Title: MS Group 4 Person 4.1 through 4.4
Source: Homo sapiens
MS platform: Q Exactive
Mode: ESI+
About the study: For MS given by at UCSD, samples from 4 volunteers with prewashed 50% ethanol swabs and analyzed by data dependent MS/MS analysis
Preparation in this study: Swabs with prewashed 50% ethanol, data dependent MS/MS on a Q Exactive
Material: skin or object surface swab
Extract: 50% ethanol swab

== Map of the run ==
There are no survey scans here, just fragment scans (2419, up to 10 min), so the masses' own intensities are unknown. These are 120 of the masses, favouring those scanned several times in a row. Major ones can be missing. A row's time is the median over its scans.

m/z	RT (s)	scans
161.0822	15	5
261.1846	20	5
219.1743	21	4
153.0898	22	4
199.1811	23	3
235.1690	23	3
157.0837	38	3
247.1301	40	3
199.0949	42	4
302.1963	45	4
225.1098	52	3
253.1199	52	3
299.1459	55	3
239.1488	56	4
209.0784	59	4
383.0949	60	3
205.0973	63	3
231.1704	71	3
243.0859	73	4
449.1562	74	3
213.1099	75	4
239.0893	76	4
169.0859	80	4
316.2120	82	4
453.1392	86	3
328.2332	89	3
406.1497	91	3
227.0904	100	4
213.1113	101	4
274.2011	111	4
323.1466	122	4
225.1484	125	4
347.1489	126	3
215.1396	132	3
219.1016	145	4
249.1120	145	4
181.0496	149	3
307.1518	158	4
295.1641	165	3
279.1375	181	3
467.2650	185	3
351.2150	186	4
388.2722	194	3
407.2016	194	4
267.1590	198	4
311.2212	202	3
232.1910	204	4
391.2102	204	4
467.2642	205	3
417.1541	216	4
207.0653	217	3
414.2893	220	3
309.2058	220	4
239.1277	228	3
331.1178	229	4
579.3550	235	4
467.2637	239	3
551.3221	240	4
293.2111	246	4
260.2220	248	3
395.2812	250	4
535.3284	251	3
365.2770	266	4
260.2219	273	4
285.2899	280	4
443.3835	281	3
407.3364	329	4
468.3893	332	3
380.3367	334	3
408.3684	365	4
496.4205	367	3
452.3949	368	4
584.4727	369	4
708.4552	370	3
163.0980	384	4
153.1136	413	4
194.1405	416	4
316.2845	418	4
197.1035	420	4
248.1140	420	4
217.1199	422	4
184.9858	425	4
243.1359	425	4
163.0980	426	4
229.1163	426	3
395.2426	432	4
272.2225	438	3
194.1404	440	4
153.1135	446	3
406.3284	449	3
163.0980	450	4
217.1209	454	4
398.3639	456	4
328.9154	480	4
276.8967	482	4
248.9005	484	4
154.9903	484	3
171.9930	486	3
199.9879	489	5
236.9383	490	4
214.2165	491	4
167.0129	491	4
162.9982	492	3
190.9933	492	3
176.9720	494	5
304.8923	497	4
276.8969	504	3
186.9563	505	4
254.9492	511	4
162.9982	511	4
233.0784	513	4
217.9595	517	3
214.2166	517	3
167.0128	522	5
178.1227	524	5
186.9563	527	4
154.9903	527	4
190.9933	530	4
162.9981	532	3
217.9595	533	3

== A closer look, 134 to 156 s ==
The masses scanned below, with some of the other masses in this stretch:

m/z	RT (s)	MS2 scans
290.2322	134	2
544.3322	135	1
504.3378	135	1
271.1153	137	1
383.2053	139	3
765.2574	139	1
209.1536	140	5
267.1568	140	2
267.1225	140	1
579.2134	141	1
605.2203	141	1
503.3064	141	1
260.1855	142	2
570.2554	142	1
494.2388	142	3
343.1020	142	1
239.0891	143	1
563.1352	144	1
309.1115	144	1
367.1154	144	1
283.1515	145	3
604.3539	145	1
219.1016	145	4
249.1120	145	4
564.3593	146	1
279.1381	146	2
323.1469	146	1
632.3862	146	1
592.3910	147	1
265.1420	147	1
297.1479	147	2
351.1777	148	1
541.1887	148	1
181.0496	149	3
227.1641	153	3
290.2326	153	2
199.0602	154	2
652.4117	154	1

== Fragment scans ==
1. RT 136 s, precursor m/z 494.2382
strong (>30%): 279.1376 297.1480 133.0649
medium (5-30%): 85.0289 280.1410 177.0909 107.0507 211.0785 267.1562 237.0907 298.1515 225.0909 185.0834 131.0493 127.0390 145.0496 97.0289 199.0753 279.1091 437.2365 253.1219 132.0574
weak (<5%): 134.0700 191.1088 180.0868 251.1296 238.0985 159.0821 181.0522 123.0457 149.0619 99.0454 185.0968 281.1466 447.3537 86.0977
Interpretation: Ion C25H36NO9+, likely [M+NH4]+ of C25H32O9; structure open. Confidence 0.88.
Annotated peaks: m/z 85.0289 C4H5O2+ | m/z 97.0289 C5H5O2+ | m/z 127.0390 C6H7O3+ | m/z 131.0493 C9H7O+ | m/z 133.0649 C9H9O+ | m/z 145.0496 C6H9O4+ | m/z 177.0909 C11H13O2+ | m/z 180.0868 C6H14NO5+ | m/z 185.0834 C12H11NO+• | m/z 199.0753 C13H11O2+ | m/z 225.0909 C15H13O2+ | m/z 237.0907 C16H13O2+ | m/z 253.1219 C17H17O2+ | m/z 297.1480 C19H21O3+

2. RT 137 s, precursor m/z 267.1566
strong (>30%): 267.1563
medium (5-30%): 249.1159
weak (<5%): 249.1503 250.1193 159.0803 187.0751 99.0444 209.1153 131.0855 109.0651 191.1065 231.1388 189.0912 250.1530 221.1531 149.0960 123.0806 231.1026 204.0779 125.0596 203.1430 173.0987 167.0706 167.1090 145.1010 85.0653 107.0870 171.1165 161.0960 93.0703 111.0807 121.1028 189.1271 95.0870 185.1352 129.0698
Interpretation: Ion formula probably C13H24NaO4+. This spectrum alone may not be enough to confirm it.

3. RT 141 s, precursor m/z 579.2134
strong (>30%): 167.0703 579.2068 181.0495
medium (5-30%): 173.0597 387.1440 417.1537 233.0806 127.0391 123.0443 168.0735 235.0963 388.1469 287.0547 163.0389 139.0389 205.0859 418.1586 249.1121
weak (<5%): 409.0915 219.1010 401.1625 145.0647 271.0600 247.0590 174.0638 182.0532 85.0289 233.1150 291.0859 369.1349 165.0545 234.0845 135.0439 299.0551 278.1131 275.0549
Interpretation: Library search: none. Formula: undetermined. Low-mass fragments fit 139.0389 C7H7O3+, 127.0391 C6H7O3+, 123.0443 C7H7O2+.

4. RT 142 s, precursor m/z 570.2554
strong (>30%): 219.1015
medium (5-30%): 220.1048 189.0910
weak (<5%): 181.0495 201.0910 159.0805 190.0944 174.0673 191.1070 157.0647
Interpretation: Tentatively 5'-Methoxyisolariciresinol 3alpha-O-beta-glucopyranoside, COc1cc2c(cc1O)C(c1cc(OC)c(O)c(OC)c1)C(COC1OC(CO)C(O)C(O)C1O)C(CO)C2 or a related isomer (C27H36O12, [M+NH4]+). Confidence 0.53.
Annotated peaks: m/z 181.0495 C9H9O4+ | m/z 189.0910 C12H13O2+ | m/z 219.1015 C13H15O3+
Candidates for C27H36O12 [M+NH4]+, with the chance of each: 5'-Methoxyisolariciresinol 3alpha-O-beta-glucopyranoside, COc1cc2c(cc1O)C(c1cc(OC)c(O)c(OC)c1)C(COC1OC(CO)C(O)C(O)C1O)C(CO)C2 (18%) | Lyoniside, COc1cc(C2c3c(cc(OC)c(O)c3OC)CC(CO)C2COC2OCC(O)C(O)C2O)cc(OC)c1O (13%) | not listed (69%)

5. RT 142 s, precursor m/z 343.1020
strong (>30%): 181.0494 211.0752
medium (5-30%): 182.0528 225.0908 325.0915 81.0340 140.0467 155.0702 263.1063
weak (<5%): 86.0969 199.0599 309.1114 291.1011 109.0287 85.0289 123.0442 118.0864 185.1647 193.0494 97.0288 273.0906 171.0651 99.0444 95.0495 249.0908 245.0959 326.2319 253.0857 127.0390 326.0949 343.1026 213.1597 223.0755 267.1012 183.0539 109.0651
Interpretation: Tentatively COc1cc(C(=O)OCC2OC(O)C(O)C(O)C2O)cc(OC)c1O or a related isomer (C15H20O10, [M+H-H2O]+). Confidence 0.52.
Annotated peaks: m/z 81.0340 C5H5O+ | m/z 85.0289 C4H5O2+ | m/z 109.0287 C6H5O2+ | m/z 155.0702 C8H11O3+ | m/z 181.0494 C9H9O4+ | m/z 199.0599 C9H11O5+ | m/z 211.0752 C14H11O2+ | m/z 325.0915 C15H17O8+ (H2O lost) | m/z 343.1026 C15H19O9+ precursor
Candidates for C15H20O10 [M+H-H2O]+, with the chance of each: COc1cc(C(=O)OCC2OC(O)C(O)C(O)C2O)cc(OC)c1O (38%) | Benzoic acid + 1O, 2MeO, O-Hex, COc1cc(C(=O)OC2OC(CO)C(O)C(O)C2O)cc(OC)c1O (6%) | not listed (56%)

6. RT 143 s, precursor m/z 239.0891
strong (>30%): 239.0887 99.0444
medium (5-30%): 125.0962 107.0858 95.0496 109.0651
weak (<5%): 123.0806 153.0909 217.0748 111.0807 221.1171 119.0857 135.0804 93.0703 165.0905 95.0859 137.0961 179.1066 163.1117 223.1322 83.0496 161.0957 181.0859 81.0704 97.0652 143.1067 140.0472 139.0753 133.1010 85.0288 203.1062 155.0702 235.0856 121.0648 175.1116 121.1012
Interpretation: Ion C10H16NaO5+, likely [M+Na]+ of C10H16O5; structure open. Confidence 0.86.
Annotated peaks: m/z 81.0704 C6H9+ | m/z 83.0496 C5H7O+ | m/z 85.0288 C4H5O2+ | m/z 93.0703 C7H9+ | m/z 95.0496 C6H7O+ | m/z 95.0859 C7H11+ | m/z 97.0652 C6H9O+ | m/z 99.0444 C5H7O2+ | m/z 107.0858 C8H11+ | m/z 109.0651 C7H9O+ | m/z 111.0807 C7H11O+ | m/z 119.0857 C9H11+ | m/z 121.0648 C8H9O+ | m/z 121.1012 C9H13+ | m/z 123.0806 C8H11O+ | m/z 125.0962 C8H13O+ | m/z 135.0804 C9H11O+ | m/z 137.0961 C9H13O+ | m/z 139.0753 C8H11O2+ | m/z 143.1067 C8H15O2+ (C2HNaO3 lost) | m/z 153.0909 C9H13O2+ (CH3NaO3 lost) | m/z 155.0702 C8H11O3+ (C2H5NaO2 lost) | m/z 165.0905 C10H13O2+ | m/z 181.0859 C10H13O3+ | m/z 239.0887 C10H16NaO5+ precursor

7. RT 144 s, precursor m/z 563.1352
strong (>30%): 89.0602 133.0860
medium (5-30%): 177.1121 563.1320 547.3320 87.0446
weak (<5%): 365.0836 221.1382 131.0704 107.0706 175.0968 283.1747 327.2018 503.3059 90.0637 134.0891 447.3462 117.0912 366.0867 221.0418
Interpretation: Tentatively COc1cc(C(=O)OCC2OC(Oc3c(OC)cc(C(=O)O)cc3OC)C(O)C(O)C2O)cc(OC)c1O or a related isomer (C24H28O14, [M+Na]+). Confidence 0.52. Likely class: Tannins.
Annotated peaks: m/z 87.0446 C4H7O2+ | m/z 89.0602 C4H9O2+ | m/z 133.0860 C6H13O3+ | m/z 177.1121 C8H17O4+ | m/z 221.1382 C10H21O5+ | m/z 365.0836 C15H18NaO9+ | m/z 563.1320 C24H28NaO14+ precursor
Candidates for C24H28O14 [M+Na]+, with the chance of each: COc1cc(C(=O)OCC2OC(Oc3c(OC)cc(C(=O)O)cc3OC)C(O)C(O)C2O)cc(OC)c1O (41%) | COc1cc(C(=O)OCC2OC(OC(=O)c3cc(OC)c(O)c(OC)c3)C(O)C(O)C2O)cc(OC)c1O (12%) | not listed (47%)

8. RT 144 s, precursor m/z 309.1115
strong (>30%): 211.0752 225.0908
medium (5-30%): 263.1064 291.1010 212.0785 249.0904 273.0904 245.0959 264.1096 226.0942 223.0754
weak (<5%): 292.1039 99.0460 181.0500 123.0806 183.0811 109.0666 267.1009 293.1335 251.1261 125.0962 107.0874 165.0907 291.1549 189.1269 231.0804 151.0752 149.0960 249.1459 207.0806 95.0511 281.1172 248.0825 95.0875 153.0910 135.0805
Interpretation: Ion formula probably C19H17O4+. Confidence 0.58.
Annotated peaks: m/z 181.0500 C9H9O4+ | m/z 211.0752 C14H11O2+ (C5H6O2 lost) | m/z 223.0754 C15H11O2+ (C4H6O2 lost) | m/z 225.0908 C15H13O2+ (C4H4O2 lost) | m/z 245.0959 C18H13O+ (CH2O2 + H2O lost) | m/z 249.0904 C17H13O2+ (C2H4O2 lost) | m/z 263.1064 C18H15O2+ (CH2O2 lost) | m/z 273.0904 C19H13O2+ (2 H2O lost) | m/z 291.1010 C19H15O3+ (H2O lost)
Candidates for C19H16O4 [M+H]+, with the chance of each: O=C1C=Cc2ccc(O)c(c2)-c2cc(ccc2O)CCC(=O)C1 (in silico) (7%) | O=C1C=CC(=O)Cc2ccc(O)c(c2)-c2cc(ccc2O)CC1 (in silico) (4%) | not listed (89%)

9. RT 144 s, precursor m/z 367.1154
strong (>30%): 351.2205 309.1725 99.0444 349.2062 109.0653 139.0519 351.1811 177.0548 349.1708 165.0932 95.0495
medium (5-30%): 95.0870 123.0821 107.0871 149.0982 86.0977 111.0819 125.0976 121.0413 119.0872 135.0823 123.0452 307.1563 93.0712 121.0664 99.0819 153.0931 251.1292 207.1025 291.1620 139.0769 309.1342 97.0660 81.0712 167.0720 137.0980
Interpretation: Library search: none. Formula: undetermined. Low-mass fragments fit 109.0653 C7H9O+, 99.0444 C5H7O2+, 95.0495 C6H7O+.

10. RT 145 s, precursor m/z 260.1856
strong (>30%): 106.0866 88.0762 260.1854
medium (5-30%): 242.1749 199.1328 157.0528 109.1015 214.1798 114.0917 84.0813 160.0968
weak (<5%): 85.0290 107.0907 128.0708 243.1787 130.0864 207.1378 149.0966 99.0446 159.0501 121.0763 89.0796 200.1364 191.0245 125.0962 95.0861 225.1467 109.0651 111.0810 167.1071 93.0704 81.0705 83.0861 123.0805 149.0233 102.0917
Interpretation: The ion is C13H26NO4+. Confidence 0.99.
Annotated peaks: m/z 84.0813 C5H10N+ | m/z 85.0290 C4H5O2+ | m/z 88.0762 C4H10NO+ | m/z 106.0866 C4H12NO2+ | m/z 109.1015 C8H13+ | m/z 114.0917 C6H12NO+ | m/z 128.0708 C6H10NO2+ | m/z 160.0968 C7H14NO3+ | m/z 199.1328 C11H19O3+ (C2H7NO lost) | m/z 214.1798 C12H24NO2+ (CH2O2 lost) | m/z 242.1749 C13H24NO3+ (H2O lost) | m/z 260.1854 C13H26NO4+ precursor

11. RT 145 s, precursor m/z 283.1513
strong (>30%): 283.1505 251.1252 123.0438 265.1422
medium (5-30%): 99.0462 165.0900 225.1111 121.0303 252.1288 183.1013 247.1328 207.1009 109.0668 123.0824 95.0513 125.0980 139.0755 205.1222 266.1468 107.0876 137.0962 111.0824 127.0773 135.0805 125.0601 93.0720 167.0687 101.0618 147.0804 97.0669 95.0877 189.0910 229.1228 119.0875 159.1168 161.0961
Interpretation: Ion C13H24NaO5+, likely [M+Na]+ of C13H24O5; structure open. This scan alone may not settle the call. Confidence 0.78.
Annotated peaks: m/z 123.0438 C7H7O2+ | m/z 125.0601 C7H9O2+ | m/z 135.0805 C9H11O+ | m/z 137.0962 C9H13O+ | m/z 139.0755 C8H11O2+ | m/z 147.0804 C10H11O+ | m/z 159.1168 C12H15+ | m/z 161.0961 C11H13O+ | m/z 167.0687 C7H12NaO3+ | m/z 183.1013 C10H15O3+ | m/z 205.1222 C13H17O2+ | m/z 251.1252 C12H20NaO4+ (CH4O lost) | m/z 265.1422 C13H22NaO4+ (H2O lost) | m/z 283.1505 C13H24NaO5+ precursor

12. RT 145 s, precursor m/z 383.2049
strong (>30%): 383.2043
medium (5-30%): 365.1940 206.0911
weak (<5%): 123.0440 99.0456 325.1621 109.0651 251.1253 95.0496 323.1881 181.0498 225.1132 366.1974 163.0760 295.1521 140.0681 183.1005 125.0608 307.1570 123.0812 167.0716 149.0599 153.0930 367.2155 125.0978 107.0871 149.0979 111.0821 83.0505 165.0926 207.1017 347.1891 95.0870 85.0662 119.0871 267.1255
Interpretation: Ion C18H32NaO7+, likely [M+Na]+ of C18H32O7; structure open. This scan alone may not settle the call. Confidence 0.70.
Annotated peaks: m/z 95.0496 C6H7O+ | m/z 109.0651 C7H9O+ | m/z 123.0440 C7H7O2+ | m/z 123.0812 C8H11O+ | m/z 125.0608 C7H9O2+ | m/z 149.0599 C9H9O2+ | m/z 163.0760 C10H11O2+ | m/z 181.0498 C9H9O4+ | m/z 207.1017 C12H15O3+ | m/z 225.1132 C12H17O4+ | m/z 251.1253 C12H20NaO4+ | m/z 295.1521 C14H24NaO5+ (C4H8O2 lost) | m/z 325.1621 C15H26NaO6+ (C3H6O lost) | m/z 365.1940 C18H30NaO6+ (H2O lost) | m/z 383.2043 C18H32NaO7+ precursor

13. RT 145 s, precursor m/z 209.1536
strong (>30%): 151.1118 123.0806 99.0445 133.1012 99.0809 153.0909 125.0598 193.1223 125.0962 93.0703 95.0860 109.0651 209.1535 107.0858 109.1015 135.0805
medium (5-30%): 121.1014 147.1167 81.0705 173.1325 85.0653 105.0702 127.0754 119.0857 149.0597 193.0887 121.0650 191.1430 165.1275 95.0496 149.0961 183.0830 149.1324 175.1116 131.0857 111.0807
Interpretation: The ion is C13H21O2+. Confidence 1.00.
Annotated peaks: m/z 81.0705 C6H9+ | m/z 85.0653 C5H9O+ | m/z 93.0703 C7H9+ | m/z 95.0496 C6H7O+ | m/z 95.0860 C7H11+ | m/z 99.0445 C5H7O2+ | m/z 99.0809 C6H11O+ | m/z 105.0702 C8H9+ | m/z 107.0858 C8H11+ | m/z 109.0651 C7H9O+ | m/z 109.1015 C8H13+ | m/z 111.0807 C7H11O+ (C6H10O lost) | m/z 119.0857 C9H11+ (C4H10O2 lost) | m/z 121.0650 C8H9O+ (C5H12O lost) | m/z 121.1014 C9H13+ (C4H8O2 lost) | m/z 123.0806 C8H11O+ (C5H10O lost) | m/z 125.0598 C7H9O2+ (C6H12 lost) | m/z 125.0962 C8H13O+ (C5H8O lost) | m/z 127.0754 C7H11O2+ (C6H10 lost) | m/z 131.0857 C10H11+ | m/z 133.1012 C10H13+ (C3H8O2 lost) | m/z 135.0805 C9H11O+ (C4H10O lost) | m/z 147.1167 C11H15+ (C2H6O2 lost) | m/z 149.0961 C10H13O+ (C3H8O lost) | m/z 149.1324 C11H17+ (C2H4O2 lost) | m/z 151.1118 C10H15O+ (C3H6O lost) | m/z 153.0909 C9H13O2+ (C4H8 lost) | m/z 165.1275 C11H17O+ (C2H4O lost) | m/z 173.1325 C13H17+ (2 H2O lost) | m/z 175.1116 C12H15O+ | m/z 191.1430 C13H19O+ (H2O lost) | m/z 193.1223 C12H17O2+ (CH4 lost) | m/z 209.1535 C13H21O2+ precursor

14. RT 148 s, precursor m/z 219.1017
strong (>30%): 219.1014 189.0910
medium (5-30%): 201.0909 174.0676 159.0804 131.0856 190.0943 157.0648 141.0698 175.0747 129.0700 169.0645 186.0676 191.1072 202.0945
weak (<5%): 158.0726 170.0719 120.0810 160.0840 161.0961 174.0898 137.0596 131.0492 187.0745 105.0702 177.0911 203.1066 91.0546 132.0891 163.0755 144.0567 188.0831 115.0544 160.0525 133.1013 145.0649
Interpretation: The ion is C13H15O3+. Confidence 1.00.
Annotated peaks: m/z 129.0700 C10H9+ (C3H6O3 lost) | m/z 131.0856 C10H11+ (C3H4O3 lost) | m/z 141.0698 C11H9+ (C2H6O3 lost) | m/z 157.0648 C11H9O+ (C2H6O2 lost) | m/z 159.0804 C11H11O+ (C2H4O2 lost) | m/z 161.0961 C11H13O+ (C2H2O2 lost) | m/z 169.0645 C12H9O+ | m/z 174.0676 C11H10O2+• | m/z 175.0747 C11H11O2+ (C2H4O lost) | m/z 189.0910 C12H13O2+ (CH2O lost) | m/z 191.1072 C12H15O2+ (CO lost) | m/z 201.0909 C13H13O2+ (H2O lost) | m/z 219.1014 C13H15O3+ precursor

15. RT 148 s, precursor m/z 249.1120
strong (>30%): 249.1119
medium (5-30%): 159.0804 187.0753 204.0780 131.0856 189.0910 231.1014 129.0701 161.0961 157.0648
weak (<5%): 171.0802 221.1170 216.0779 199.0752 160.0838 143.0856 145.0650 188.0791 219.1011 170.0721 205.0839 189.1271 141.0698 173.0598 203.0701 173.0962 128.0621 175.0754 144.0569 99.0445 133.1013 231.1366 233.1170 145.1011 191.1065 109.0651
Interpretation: The ion is C14H17O4+. Confidence 1.00.
Annotated peaks: m/z 99.0445 C5H7O2+ | m/z 109.0651 C7H9O+ | m/z 129.0701 C10H9+ | m/z 131.0856 C10H11+ | m/z 133.1013 C10H13+ | m/z 141.0698 C11H9+ | m/z 143.0856 C11H11+ | m/z 145.0650 C10H9O+ | m/z 145.1011 C11H13+ | m/z 157.0648 C11H9O+ (C3H8O3 lost) | m/z 159.0804 C11H11O+ (C3H6O3 lost) | m/z 161.0961 C11H13O+ (C3H4O3 lost) | m/z 170.0721 C12H10O+• | m/z 171.0802 C12H11O+ (C2H6O3 lost) | m/z 173.0598 C11H9O2+ (C3H8O2 lost) | m/z 173.0962 C12H13O+ (C2H4O3 lost) | m/z 175.0754 C11H11O2+ (C3H6O2 lost) | m/z 187.0753 C12H11O2+ (C2H6O2 lost) | m/z 189.0910 C12H13O2+ (C2H4O2 lost) | m/z 191.1065 C12H15O2+ (C2H2O2 lost) | m/z 199.0752 C13H11O2+ | m/z 203.0701 C12H11O3+ (C2H6O lost) | m/z 204.0780 C12H12O3+• | m/z 216.0779 C13H12O3+• | m/z 219.1011 C13H15O3+ (CH2O lost) | m/z 221.1170 C13H17O3+ (CO lost) | m/z 231.1014 C14H15O3+ (H2O lost) | m/z 249.1119 C14H17O4+ precursor

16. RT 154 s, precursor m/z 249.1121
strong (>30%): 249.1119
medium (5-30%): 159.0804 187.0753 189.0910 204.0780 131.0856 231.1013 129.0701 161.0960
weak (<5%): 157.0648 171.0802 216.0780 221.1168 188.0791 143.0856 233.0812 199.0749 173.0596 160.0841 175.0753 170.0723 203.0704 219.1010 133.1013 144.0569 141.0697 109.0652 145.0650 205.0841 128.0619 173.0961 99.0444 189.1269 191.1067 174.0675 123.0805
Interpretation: The ion is C14H17O4+. Confidence 1.00.
Annotated peaks: m/z 99.0444 C5H7O2+ | m/z 109.0652 C7H9O+ | m/z 123.0805 C8H11O+ | m/z 129.0701 C10H9+ | m/z 131.0856 C10H11+ | m/z 133.1013 C10H13+ | m/z 141.0697 C11H9+ | m/z 143.0856 C11H11+ | m/z 144.0569 C10H8O+• | m/z 145.0650 C10H9O+ | m/z 157.0648 C11H9O+ (C3H8O3 lost) | m/z 159.0804 C11H11O+ (C3H6O3 lost) | m/z 161.0960 C11H13O+ (C3H4O3 lost) | m/z 170.0723 C12H10O+• | m/z 171.0802 C12H11O+ (C2H6O3 lost) | m/z 173.0596 C11H9O2+ (C3H8O2 lost) | m/z 173.0961 C12H13O+ (C2H4O3 lost) | m/z 175.0753 C11H11O2+ (C3H6O2 lost) | m/z 187.0753 C12H11O2+ (C2H6O2 lost) | m/z 189.0910 C12H13O2+ (C2H4O2 lost) | m/z 191.1067 C12H15O2+ (C2H2O2 lost) | m/z 199.0749 C13H11O2+ | m/z 203.0704 C12H11O3+ (C2H6O lost) | m/z 204.0780 C12H12O3+• | m/z 216.0780 C13H12O3+• | m/z 219.1010 C13H15O3+ (CH2O lost) | m/z 221.1168 C13H17O3+ (CO lost) | m/z 231.1013 C14H15O3+ (H2O lost) | m/z 233.0812 C13H13O4+ (CH4 lost) | m/z 249.1119 C14H17O4+ precursor

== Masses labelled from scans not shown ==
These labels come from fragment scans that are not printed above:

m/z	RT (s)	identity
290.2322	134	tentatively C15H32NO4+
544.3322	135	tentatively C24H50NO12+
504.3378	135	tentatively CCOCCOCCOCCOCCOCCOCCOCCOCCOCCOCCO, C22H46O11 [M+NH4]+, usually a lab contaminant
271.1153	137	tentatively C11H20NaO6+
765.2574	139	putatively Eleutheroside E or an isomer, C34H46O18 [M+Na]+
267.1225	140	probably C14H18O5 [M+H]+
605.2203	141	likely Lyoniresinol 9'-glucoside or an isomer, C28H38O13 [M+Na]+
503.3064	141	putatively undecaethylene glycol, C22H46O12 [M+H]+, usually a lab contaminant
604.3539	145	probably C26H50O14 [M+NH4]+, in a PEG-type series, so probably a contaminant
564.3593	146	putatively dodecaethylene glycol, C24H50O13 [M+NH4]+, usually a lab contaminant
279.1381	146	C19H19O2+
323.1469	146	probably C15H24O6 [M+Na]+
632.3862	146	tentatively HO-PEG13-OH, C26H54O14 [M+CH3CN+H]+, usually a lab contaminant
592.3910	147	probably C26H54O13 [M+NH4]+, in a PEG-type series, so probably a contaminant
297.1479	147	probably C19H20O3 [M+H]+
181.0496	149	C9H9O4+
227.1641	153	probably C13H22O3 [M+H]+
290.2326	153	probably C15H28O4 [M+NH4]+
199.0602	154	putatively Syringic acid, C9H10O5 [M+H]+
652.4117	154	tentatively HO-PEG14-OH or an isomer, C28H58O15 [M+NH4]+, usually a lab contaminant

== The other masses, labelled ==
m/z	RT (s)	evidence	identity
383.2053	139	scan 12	probably C18H32O7 [M+Na]+
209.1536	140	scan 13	C13H21O2+
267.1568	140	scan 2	tentatively C13H24NaO4+
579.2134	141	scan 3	unknown
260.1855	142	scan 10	C13H26NO4+
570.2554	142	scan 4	tentatively 5'-Methoxyisolariciresinol 3alpha-O-beta-glucopyranoside or an isomer, C27H36O12 [M+NH4]+
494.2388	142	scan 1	probably C25H32O9 [M+NH4]+
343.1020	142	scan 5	tentatively COc1cc(C(=O)OCC2OC(O)C(O)C(O)C2O)cc(OC)c1O or an isomer, C15H20O10 [M+H-H2O]+
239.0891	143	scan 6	probably C10H16O5 [M+Na]+
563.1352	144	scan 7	tentatively COc1cc(C(=O)OCC2OC(Oc3c(OC)cc(C(=O)O)cc3OC)C(O)C(O)C2O)cc(OC)c1O or an isomer, C24H28O14 [M+Na]+
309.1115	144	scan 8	tentatively C19H17O4+
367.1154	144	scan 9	unknown
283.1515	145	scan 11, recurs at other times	probably C13H24O5 [M+Na]+ (perhaps background, or a peak's tail)
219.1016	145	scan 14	C13H15O3+
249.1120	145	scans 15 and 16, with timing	probably [M+H-H2O]+ of the molecule that gives 267.1225 (C14H18O5)
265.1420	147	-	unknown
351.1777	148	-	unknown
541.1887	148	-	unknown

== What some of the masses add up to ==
- At 140 s, 2 masses probably come from one molecule, C14H18O5: 267.1225 [M+H]+ and 249.1120 [M+H-H2O]+.